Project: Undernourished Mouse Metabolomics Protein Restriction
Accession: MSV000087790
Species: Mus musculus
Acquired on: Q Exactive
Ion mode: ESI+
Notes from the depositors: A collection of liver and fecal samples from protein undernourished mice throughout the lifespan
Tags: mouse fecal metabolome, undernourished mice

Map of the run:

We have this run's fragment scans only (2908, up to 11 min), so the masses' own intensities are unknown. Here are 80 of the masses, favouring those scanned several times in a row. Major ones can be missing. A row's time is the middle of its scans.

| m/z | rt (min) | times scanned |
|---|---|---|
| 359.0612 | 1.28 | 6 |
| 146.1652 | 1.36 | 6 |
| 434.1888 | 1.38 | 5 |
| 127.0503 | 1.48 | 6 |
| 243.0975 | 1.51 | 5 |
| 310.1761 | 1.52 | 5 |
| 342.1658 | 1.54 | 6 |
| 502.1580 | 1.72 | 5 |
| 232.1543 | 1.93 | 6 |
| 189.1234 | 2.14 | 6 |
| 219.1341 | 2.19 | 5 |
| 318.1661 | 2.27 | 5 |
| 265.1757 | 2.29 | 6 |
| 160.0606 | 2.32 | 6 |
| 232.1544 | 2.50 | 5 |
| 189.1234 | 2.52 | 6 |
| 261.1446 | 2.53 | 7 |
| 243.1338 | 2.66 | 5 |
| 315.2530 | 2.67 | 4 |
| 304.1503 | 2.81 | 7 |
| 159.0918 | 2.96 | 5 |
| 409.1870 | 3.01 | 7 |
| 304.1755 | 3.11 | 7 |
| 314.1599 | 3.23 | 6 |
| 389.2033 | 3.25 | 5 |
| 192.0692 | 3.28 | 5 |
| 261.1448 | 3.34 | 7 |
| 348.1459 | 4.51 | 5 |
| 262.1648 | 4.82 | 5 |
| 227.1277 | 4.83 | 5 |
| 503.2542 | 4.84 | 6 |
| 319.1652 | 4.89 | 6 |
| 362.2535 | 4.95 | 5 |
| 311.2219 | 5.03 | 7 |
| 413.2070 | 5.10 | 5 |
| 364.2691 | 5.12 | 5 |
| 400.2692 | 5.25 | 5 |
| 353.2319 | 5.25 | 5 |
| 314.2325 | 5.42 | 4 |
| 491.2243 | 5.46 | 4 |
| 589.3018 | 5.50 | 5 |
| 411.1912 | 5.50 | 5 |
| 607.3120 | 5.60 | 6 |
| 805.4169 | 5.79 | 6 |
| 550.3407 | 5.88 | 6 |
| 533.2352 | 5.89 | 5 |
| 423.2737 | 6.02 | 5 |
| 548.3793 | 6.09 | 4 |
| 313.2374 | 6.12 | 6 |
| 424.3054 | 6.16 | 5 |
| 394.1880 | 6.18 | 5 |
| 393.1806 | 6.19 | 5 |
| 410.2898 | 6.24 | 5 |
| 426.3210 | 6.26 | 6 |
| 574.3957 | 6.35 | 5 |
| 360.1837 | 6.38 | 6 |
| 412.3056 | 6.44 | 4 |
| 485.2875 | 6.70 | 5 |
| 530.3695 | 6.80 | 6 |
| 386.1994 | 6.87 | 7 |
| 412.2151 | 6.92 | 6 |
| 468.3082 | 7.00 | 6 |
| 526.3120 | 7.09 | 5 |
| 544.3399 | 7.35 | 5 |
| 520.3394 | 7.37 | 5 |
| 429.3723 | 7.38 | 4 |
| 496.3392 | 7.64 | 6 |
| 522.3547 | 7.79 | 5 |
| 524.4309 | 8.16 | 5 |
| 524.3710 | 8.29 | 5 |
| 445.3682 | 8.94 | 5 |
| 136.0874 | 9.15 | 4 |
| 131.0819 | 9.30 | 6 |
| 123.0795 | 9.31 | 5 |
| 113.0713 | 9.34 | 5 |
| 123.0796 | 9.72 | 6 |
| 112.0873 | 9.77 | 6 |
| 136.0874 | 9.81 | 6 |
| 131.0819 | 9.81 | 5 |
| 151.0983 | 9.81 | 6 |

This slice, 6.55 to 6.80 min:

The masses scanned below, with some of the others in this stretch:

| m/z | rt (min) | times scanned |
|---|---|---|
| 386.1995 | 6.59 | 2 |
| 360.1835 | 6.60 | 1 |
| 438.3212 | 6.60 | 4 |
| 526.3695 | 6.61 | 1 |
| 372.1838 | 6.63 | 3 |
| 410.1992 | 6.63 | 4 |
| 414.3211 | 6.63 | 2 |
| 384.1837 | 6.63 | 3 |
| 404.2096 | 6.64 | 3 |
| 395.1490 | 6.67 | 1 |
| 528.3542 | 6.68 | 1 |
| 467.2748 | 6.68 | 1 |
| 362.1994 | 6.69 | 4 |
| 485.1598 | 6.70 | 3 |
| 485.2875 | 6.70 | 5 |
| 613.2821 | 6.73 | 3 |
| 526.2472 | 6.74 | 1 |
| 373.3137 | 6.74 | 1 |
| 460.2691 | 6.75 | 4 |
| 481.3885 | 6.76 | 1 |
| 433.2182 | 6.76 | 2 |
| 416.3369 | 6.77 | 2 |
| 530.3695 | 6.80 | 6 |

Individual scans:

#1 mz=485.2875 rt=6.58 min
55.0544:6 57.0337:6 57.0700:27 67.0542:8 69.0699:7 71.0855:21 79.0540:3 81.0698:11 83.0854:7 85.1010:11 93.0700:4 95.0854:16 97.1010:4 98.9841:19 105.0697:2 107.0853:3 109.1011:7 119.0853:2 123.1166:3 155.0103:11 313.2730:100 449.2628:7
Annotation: Tentatively the lipid LPG 16:0 (C22H45O9P, [M+H]+). (p = 0.64).
Fragment ions: 313.2730: C19H37O3+ (C3H9O6P lost) | 155.0103: C3H8O5P+ | 109.1011: C8H13+ | 98.9841: H4O4P+ | 95.0854: C7H11+ | 93.0700: C7H9+ | 85.1010: C6H13+ | 83.0854: C6H11+ | 81.0698: C6H9+ | 71.0855: C5H11+ | 69.0699: C5H9+ | 67.0542: C5H7+ | 57.0700: C4H9+ | 57.0337: C3H5O+ | 55.0544: C4H7+

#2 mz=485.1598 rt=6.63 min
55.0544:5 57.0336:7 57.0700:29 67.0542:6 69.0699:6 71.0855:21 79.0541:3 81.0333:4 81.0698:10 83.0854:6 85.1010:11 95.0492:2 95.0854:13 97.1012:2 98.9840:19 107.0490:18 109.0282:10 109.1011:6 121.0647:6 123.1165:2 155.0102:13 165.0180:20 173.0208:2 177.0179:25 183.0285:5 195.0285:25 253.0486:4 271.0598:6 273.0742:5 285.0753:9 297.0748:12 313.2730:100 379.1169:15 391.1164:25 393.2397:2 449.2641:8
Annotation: Ion C29H25O7+, likely [M+H]+ of C29H24O7; structure open. (p = 0.96).
Fragment ions: 391.1164: C23H19O6+ (C6H6O lost) | 379.1169: C22H19O6+ (C7H6O lost) | 297.0748: C17H13O5+ (C12H12O2 lost) | 285.0753: C16H13O5+ | 271.0598: C15H11O5+ | 195.0285: C9H7O5+ | 183.0285: C8H7O5+ | 177.0179: C9H5O4+ | 165.0180: C8H5O4+ | 121.0647: C8H9O+ | 109.1011: C8H13+ | 109.0282: C6H5O2+ | 107.0490: C7H7O+ | 95.0854: C7H11+ | 85.1010: C6H13+ | 83.0854: C6H11+ | 81.0698: C6H9+ | 71.0855: C5H11+ | 69.0699: C5H9+ | 67.0542: C5H7+ | 57.0700: C4H9+ | 57.0336: C3H5O+ | 55.0544: C4H7+

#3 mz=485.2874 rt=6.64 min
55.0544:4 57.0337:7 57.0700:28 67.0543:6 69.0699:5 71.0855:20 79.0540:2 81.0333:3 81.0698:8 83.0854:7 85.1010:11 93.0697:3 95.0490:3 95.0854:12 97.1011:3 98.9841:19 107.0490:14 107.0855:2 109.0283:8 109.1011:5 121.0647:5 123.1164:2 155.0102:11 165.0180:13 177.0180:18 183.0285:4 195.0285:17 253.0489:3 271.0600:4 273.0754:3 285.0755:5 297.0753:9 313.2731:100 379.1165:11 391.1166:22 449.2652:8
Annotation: Tentatively the lipid LPG 16:0 (C22H45O9P, [M+H]+). (p = 0.64).
Fragment ions: 449.2652: C22H42O7P+ (2 H2O lost) | 313.2731: C19H37O3+ (C3H9O6P lost) | 195.0285: C9H7O5+ | 177.0180: C9H5O4+ | 165.0180: C8H5O4+ | 155.0102: C3H8O5P+ | 121.0647: C8H9O+ | 109.1011: C8H13+ | 109.0283: C6H5O2+ | 107.0490: C7H7O+ | 98.9841: H4O4P+ | 95.0854: C7H11+ | 85.1010: C6H13+ | 83.0854: C6H11+ | 81.0698: C6H9+ | 71.0855: C5H11+ | 69.0699: C5H9+ | 67.0543: C5H7+ | 57.0700: C4H9+ | 57.0337: C3H5O+

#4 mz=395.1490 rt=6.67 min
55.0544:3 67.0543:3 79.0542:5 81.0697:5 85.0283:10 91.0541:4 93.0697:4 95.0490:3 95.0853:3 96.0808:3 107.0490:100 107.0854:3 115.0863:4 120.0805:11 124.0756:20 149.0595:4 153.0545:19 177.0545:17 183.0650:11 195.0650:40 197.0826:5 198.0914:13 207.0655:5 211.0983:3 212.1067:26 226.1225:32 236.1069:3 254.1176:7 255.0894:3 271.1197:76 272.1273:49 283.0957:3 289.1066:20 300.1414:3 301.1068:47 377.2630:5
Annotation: Small ions: 153.0545 C8H9O3+, 124.0756 C7H10NO+, 120.0805 C8H10N+, 107.0490 C7H7O+, 85.0283 C4H5O2+, 79.0542 C6H7+.

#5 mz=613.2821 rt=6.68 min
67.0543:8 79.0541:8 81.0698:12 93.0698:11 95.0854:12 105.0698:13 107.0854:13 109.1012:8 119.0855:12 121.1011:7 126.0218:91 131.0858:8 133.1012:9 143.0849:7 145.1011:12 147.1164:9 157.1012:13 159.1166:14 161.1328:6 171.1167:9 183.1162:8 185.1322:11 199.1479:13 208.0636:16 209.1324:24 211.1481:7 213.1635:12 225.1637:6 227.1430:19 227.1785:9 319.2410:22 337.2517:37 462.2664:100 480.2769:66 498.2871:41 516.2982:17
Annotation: Composition C26H49N2O10S2+; not identified further. (p = 0.97). Likely class: Steroids and steroid derivatives.
Fragment ions: 516.2982: C26H46NO7S+ (H3NO3S lost) | 227.1785: C17H23+ | 227.1430: C16H19O+ | 225.1637: C17H21+ | 213.1635: C16H21+ | 211.1481: C16H19+ | 208.0636: C7H14NO4S+ | 199.1479: C15H19+ | 185.1322: C14H17+ | 183.1162: C14H15+ | 171.1167: C13H15+ | 161.1328: C12H17+ | 159.1166: C12H15+ | 157.1012: C12H13+ | 147.1164: C11H15+ | 145.1011: C11H13+ | 143.0849: C11H11+ | 133.1012: C10H13+ | 131.0858: C10H11+ | 126.0218: C2H8NO3S+ | 121.1011: C9H13+ | 119.0855: C9H11+ | 109.1012: C8H13+ | 107.0854: C8H11+ | 105.0698: C8H9+ | 95.0854: C7H11+ | 93.0698: C7H9+ | 81.0698: C6H9+ | 79.0541: C6H7+ | 67.0543: C5H7+

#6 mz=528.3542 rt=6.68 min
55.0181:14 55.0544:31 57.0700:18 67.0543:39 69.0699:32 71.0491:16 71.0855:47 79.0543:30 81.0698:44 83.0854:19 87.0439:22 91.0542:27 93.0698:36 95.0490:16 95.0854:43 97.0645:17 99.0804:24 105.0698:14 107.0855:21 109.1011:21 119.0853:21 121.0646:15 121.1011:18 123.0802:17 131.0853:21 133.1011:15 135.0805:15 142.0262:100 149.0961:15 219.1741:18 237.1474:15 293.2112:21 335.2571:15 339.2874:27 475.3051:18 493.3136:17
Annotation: Small ions: 149.0961 C10H13O+, 135.0805 C9H11O+, 133.1011 C10H13+, 131.0853 C10H11+, 123.0802 C8H11O+, 121.1011 C9H13+, 121.0646 C8H9O+, 119.0853 C9H11+, 109.1011 C8H13+, 107.0855 C8H11+, 105.0698 C8H9+, 99.0804 C6H11O+, 97.0645 C6H9O+, 95.0854 C7H11+, 95.0490 C6H7O+, 93.0698 C7H9+, 91.0542 C7H7+, 87.0439 C4H7O2+, 83.0854 C6H11+, 81.0698 C6H9+, 79.0543 C6H7+, 71.0855 C5H11+, 71.0491 C4H7O+, 69.0699 C5H9+, 67.0543 C5H7+, 57.0700 C4H9+, 55.0544 C4H7+, 55.0181 C3H3O+.

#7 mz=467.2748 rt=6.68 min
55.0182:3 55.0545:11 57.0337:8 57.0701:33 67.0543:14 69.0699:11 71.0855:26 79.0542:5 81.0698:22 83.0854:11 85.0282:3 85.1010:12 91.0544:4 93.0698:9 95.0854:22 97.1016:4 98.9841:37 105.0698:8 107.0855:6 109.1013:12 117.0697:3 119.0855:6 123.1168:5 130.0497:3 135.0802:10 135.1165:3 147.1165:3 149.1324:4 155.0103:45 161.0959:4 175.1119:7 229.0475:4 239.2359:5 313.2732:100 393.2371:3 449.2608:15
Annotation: Tentative composition C22H44O8P+. (p = 0.68).
Fragment ions: 313.2732: C19H37O3+ (C3H7O5P lost) | 239.2359: C16H31O+ | 229.0475: C6H14O7P+ | 175.1119: C12H15O+ | 155.0103: C3H8O5P+ | 135.0802: C9H11O+ | 123.1168: C9H15+ | 119.0855: C9H11+ | 109.1013: C8H13+ | 107.0855: C8H11+ | 105.0698: C8H9+ | 98.9841: H4O4P+ | 97.1016: C7H13+ | 95.0854: C7H11+ | 93.0698: C7H9+ | 85.1010: C6H13+ | 83.0854: C6H11+ | 81.0698: C6H9+ | 79.0542: C6H7+ | 71.0855: C5H11+ | 69.0699: C5H9+ | 67.0543: C5H7+ | 57.0701: C4H9+ | 57.0337: C3H5O+ | 55.0545: C4H7+

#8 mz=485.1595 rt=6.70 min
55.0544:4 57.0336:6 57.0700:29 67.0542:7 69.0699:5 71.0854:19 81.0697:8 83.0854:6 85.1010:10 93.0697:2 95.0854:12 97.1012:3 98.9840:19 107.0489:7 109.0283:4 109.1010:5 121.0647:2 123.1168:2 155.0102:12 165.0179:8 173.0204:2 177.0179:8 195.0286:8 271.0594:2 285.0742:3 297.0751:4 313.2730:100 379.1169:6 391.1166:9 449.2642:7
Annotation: Ion C29H25O7+, likely [M+H]+ of C29H24O7; structure open. Some main peaks are unassigned, so the spectrum may be mixed.

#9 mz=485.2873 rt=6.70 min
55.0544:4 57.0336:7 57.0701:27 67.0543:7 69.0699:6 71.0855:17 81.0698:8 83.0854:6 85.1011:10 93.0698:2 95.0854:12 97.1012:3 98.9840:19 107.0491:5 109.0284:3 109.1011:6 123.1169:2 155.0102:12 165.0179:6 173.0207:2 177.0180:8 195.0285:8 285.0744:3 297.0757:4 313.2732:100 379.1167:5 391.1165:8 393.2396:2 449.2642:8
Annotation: Tentatively the lipid LPG 16:0 (C22H45O9P, [M+H]+). (p = 0.66).
Fragment ions: 449.2642: C22H42O7P+ (2 H2O lost) | 313.2732: C19H37O3+ (C3H9O6P lost) | 195.0285: C9H7O5+ | 177.0180: C9H5O4+ | 165.0179: C8H5O4+ | 155.0102: C3H8O5P+ | 109.1011: C8H13+ | 107.0491: C7H7O+ | 98.9840: H4O4P+ | 95.0854: C7H11+ | 85.1011: C6H13+ | 83.0854: C6H11+ | 81.0698: C6H9+ | 71.0855: C5H11+ | 69.0699: C5H9+ | 67.0543: C5H7+ | 57.0701: C4H9+ | 57.0336: C3H5O+ | 55.0544: C4H7+

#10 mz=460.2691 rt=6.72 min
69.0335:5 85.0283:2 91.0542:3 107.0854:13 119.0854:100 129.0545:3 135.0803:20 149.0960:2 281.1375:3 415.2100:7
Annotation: Tentative composition C26H38NO6+. A better scan would help confirm this. (p = 0.70).
Fragment ions: 415.2100: C24H31O6+ (C2H7N lost) | 135.0803: C9H11O+ | 119.0854: C9H11+ | 107.0854: C8H11+ | 69.0335: C4H5O+

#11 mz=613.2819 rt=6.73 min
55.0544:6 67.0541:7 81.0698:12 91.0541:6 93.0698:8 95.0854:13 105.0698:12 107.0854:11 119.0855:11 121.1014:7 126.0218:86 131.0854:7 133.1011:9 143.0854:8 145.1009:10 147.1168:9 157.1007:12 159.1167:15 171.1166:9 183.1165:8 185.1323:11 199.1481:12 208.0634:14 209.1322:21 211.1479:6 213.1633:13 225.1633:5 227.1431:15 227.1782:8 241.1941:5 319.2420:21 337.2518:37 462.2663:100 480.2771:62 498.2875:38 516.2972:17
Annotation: Tentatively 3-Sulfocholyltaurine, CC(CCC(=O)NCCS(=O)(=O)O)C1CCC2C3C(O)CC4CC(OS(=O)(=O)O)CCC4(C)C3CC(O)C12C or a related isomer (C26H45NO10S2, [M+NH4]+). (p = 0.52).
Structure candidates for C26H45NO10S2 [M+NH4]+, most likely first: 3-Sulfocholyltaurine, CC(CCC(=O)NCCS(=O)(=O)O)C1CCC2C3C(O)CC4CC(OS(=O)(=O)O)CCC4(C)C3CC(O)C12C (0.26) | CC(CCC(=O)NCCS(=O)(=O)O)C1CCC2C3C(OS(=O)(=O)O)CC4CC(O)CCC4(C)C3CC(O)C12C (0.16) | none of these (0.58)
Fragment ions: 516.2972: C26H46NO7S+ (H3NO3S lost) | 241.1941: C18H25+ | 227.1782: C17H23+ | 227.1431: C16H19O+ | 225.1633: C17H21+ | 213.1633: C16H21+ | 211.1479: C16H19+ | 208.0634: C7H14NO4S+ | 199.1481: C15H19+ | 185.1323: C14H17+ | 183.1165: C14H15+ | 171.1166: C13H15+ | 159.1167: C12H15+ | 157.1007: C12H13+ | 147.1168: C11H15+ | 145.1009: C11H13+ | 143.0854: C11H11+ | 133.1011: C10H13+ | 131.0854: C10H11+ | 126.0218: C2H8NO3S+ | 121.1014: C9H13+ | 119.0855: C9H11+ | 107.0854: C8H11+ | 105.0698: C8H9+ | 95.0854: C7H11+ | 93.0698: C7H9+ | 91.0541: C7H7+ | 81.0698: C6H9+ | 67.0541: C5H7+ | 55.0544: C4H7+

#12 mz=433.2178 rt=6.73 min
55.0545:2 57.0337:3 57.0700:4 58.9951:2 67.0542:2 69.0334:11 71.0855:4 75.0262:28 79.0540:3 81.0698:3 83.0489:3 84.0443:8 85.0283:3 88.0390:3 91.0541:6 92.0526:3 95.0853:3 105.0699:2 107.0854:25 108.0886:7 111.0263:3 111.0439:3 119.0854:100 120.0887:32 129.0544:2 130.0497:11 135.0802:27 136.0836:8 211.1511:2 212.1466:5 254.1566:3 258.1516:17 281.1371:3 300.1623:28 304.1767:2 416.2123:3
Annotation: Small ions: 135.0802 C9H11O+, 130.0497 C5H8NO3+, 119.0854 C9H11+, 107.0854 C8H11+, 91.0541 C7H7+, 84.0443 C4H6NO+, 69.0334 C4H5O+.

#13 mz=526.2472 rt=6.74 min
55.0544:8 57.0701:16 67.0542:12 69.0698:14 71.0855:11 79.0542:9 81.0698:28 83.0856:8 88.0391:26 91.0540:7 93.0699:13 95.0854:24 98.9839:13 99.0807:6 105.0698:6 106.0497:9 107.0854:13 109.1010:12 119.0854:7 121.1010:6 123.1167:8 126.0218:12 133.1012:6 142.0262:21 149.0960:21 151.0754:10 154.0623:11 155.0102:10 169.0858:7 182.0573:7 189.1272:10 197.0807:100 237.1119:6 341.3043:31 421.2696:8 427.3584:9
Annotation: Tentative composition C26H40NO8S+. (p = 0.59).
Structure candidates for C26H39NO8S [M+H]+, most likely first: COc1c(O)c(C)c(CC=C(C)CCC=C(C)CCC=C(C)C(=O)NCCS(=O)(=O)O)c(O)c1OC (in silico) (0.20) | none of these (0.80)
Fragment ions: 237.1119: C13H17O4+ | 197.0807: C10H13O4+ | 189.1272: C13H17O+ | 169.0858: C9H13O3+ | 154.0623: C8H10O3+• | 151.0754: C9H11O2+ | 149.0960: C10H13O+ | 142.0262: C6H6O4+• | 133.1012: C10H13+ | 126.0218: C2H8NO3S+ | 123.1167: C9H15+ | 121.1010: C9H13+ | 119.0854: C9H11+ | 109.1010: C8H13+ | 107.0854: C8H11+ | 106.0497: C3H8NO3+ | 105.0698: C8H9+ | 99.0807: C6H11O+ | 95.0854: C7H11+ | 93.0699: C7H9+ | 91.0540: C7H7+ | 88.0391: C3H6NO2+ | 83.0856: C6H11+ | 81.0698: C6H9+ | 79.0542: C6H7+ | 71.0855: C5H11+ | 69.0698: C5H9+ | 67.0542: C5H7+ | 57.0701: C4H9+ | 55.0544: C4H7+

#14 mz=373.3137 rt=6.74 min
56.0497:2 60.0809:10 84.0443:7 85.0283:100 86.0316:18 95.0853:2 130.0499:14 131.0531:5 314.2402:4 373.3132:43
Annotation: Composition C21H42NO4+; not identified further. The selected precursor is its M+1 isotope peak. (p = 0.94)

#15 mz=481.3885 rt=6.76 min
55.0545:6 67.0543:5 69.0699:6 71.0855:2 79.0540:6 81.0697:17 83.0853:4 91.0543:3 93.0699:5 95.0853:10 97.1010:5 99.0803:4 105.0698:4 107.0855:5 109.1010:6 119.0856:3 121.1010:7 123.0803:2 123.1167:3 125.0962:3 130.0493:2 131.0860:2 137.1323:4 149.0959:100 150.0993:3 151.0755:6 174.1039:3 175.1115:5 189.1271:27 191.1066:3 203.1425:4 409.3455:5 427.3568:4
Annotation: Tentative composition C29H53O5+. (p = 0.82).
Fragment ions: 427.3568: C29H47O2+ (3 H2O lost) | 409.3455: C29H45O+ | 203.1425: C14H19O+ | 189.1271: C13H17O+ | 175.1115: C12H15O+ | 151.0755: C9H11O2+ | 149.0959: C10H13O+ | 137.1323: C10H17+ | 121.1010: C9H13+ | 109.1010: C8H13+ | 107.0855: C8H11+ | 105.0698: C8H9+ | 97.1010: C7H13+ | 95.0853: C7H11+ | 93.0699: C7H9+ | 83.0853: C6H11+ | 81.0697: C6H9+ | 79.0540: C6H7+ | 69.0699: C5H9+ | 67.0543: C5H7+ | 55.0545: C4H7+

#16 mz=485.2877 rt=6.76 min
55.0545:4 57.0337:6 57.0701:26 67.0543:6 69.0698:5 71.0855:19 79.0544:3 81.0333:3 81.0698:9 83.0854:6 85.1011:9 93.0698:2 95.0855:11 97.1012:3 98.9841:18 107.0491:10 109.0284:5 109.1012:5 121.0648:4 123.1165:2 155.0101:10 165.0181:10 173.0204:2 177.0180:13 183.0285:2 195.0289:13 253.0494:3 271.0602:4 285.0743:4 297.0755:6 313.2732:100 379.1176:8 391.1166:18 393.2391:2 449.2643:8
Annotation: Tentatively the lipid LPG 16:0 (C22H45O9P, [M+H]+). (p = 0.64).
Fragment ions: 449.2643: C22H42O7P+ (2 H2O lost) | 313.2732: C19H37O3+ (C3H9O6P lost) | 285.0743: C9H18O8P+ | 195.0289: C9H7O5+ | 177.0180: C9H5O4+ | 165.0181: C8H5O4+ | 155.0101: C3H8O5P+ | 109.1012: C8H13+ | 109.0284: C6H5O2+ | 107.0491: C7H7O+ | 98.9841: H4O4P+ | 95.0855: C7H11+ | 85.1011: C6H13+ | 83.0854: C6H11+ | 81.0698: C6H9+ | 71.0855: C5H11+ | 69.0698: C5H9+ | 67.0543: C5H7+ | 57.0701: C4H9+ | 57.0337: C3H5O+

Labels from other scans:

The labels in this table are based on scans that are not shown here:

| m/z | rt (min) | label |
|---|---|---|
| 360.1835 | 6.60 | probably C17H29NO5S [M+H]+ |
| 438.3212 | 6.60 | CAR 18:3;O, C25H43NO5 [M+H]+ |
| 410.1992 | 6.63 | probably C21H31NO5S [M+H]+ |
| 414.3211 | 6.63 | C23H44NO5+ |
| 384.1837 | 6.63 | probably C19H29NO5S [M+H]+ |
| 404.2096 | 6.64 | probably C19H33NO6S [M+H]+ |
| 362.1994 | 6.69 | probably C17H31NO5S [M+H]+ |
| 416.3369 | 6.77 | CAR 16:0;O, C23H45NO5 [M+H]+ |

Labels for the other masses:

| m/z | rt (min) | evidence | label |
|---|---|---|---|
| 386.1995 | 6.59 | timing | probably [M+H-H2O]+ of the molecule that gives 404.2096 (C19H33NO6S) |
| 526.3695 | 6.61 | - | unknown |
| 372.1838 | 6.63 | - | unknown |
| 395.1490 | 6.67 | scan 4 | unknown |
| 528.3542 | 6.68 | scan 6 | unknown |
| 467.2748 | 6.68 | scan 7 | tentatively C22H44O8P+ |
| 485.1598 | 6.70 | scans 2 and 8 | probably C29H24O7 [M+H]+ |
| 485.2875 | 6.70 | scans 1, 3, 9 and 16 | tentatively LPG 16:0, C22H45O9P [M+H]+ |
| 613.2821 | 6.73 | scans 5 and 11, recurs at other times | tentatively 3-Sulfocholyltaurine or an isomer, C26H45NO10S2 [M+NH4]+ (perhaps background, or a peak's tail) |
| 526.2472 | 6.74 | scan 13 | tentatively C26H40NO8S+ |
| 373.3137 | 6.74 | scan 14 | perhaps an isotope peak of C21H42NO4+ |
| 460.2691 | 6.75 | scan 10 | tentatively C26H38NO6+ |
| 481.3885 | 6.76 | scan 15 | tentatively C29H53O5+ |
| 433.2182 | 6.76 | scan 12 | unknown |
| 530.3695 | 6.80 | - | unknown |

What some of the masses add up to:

- At 6.64 min, 2 masses probably come from one molecule, C19H33NO6S: 404.2096 [M+H]+ and 386.1995 [M+H-H2O]+.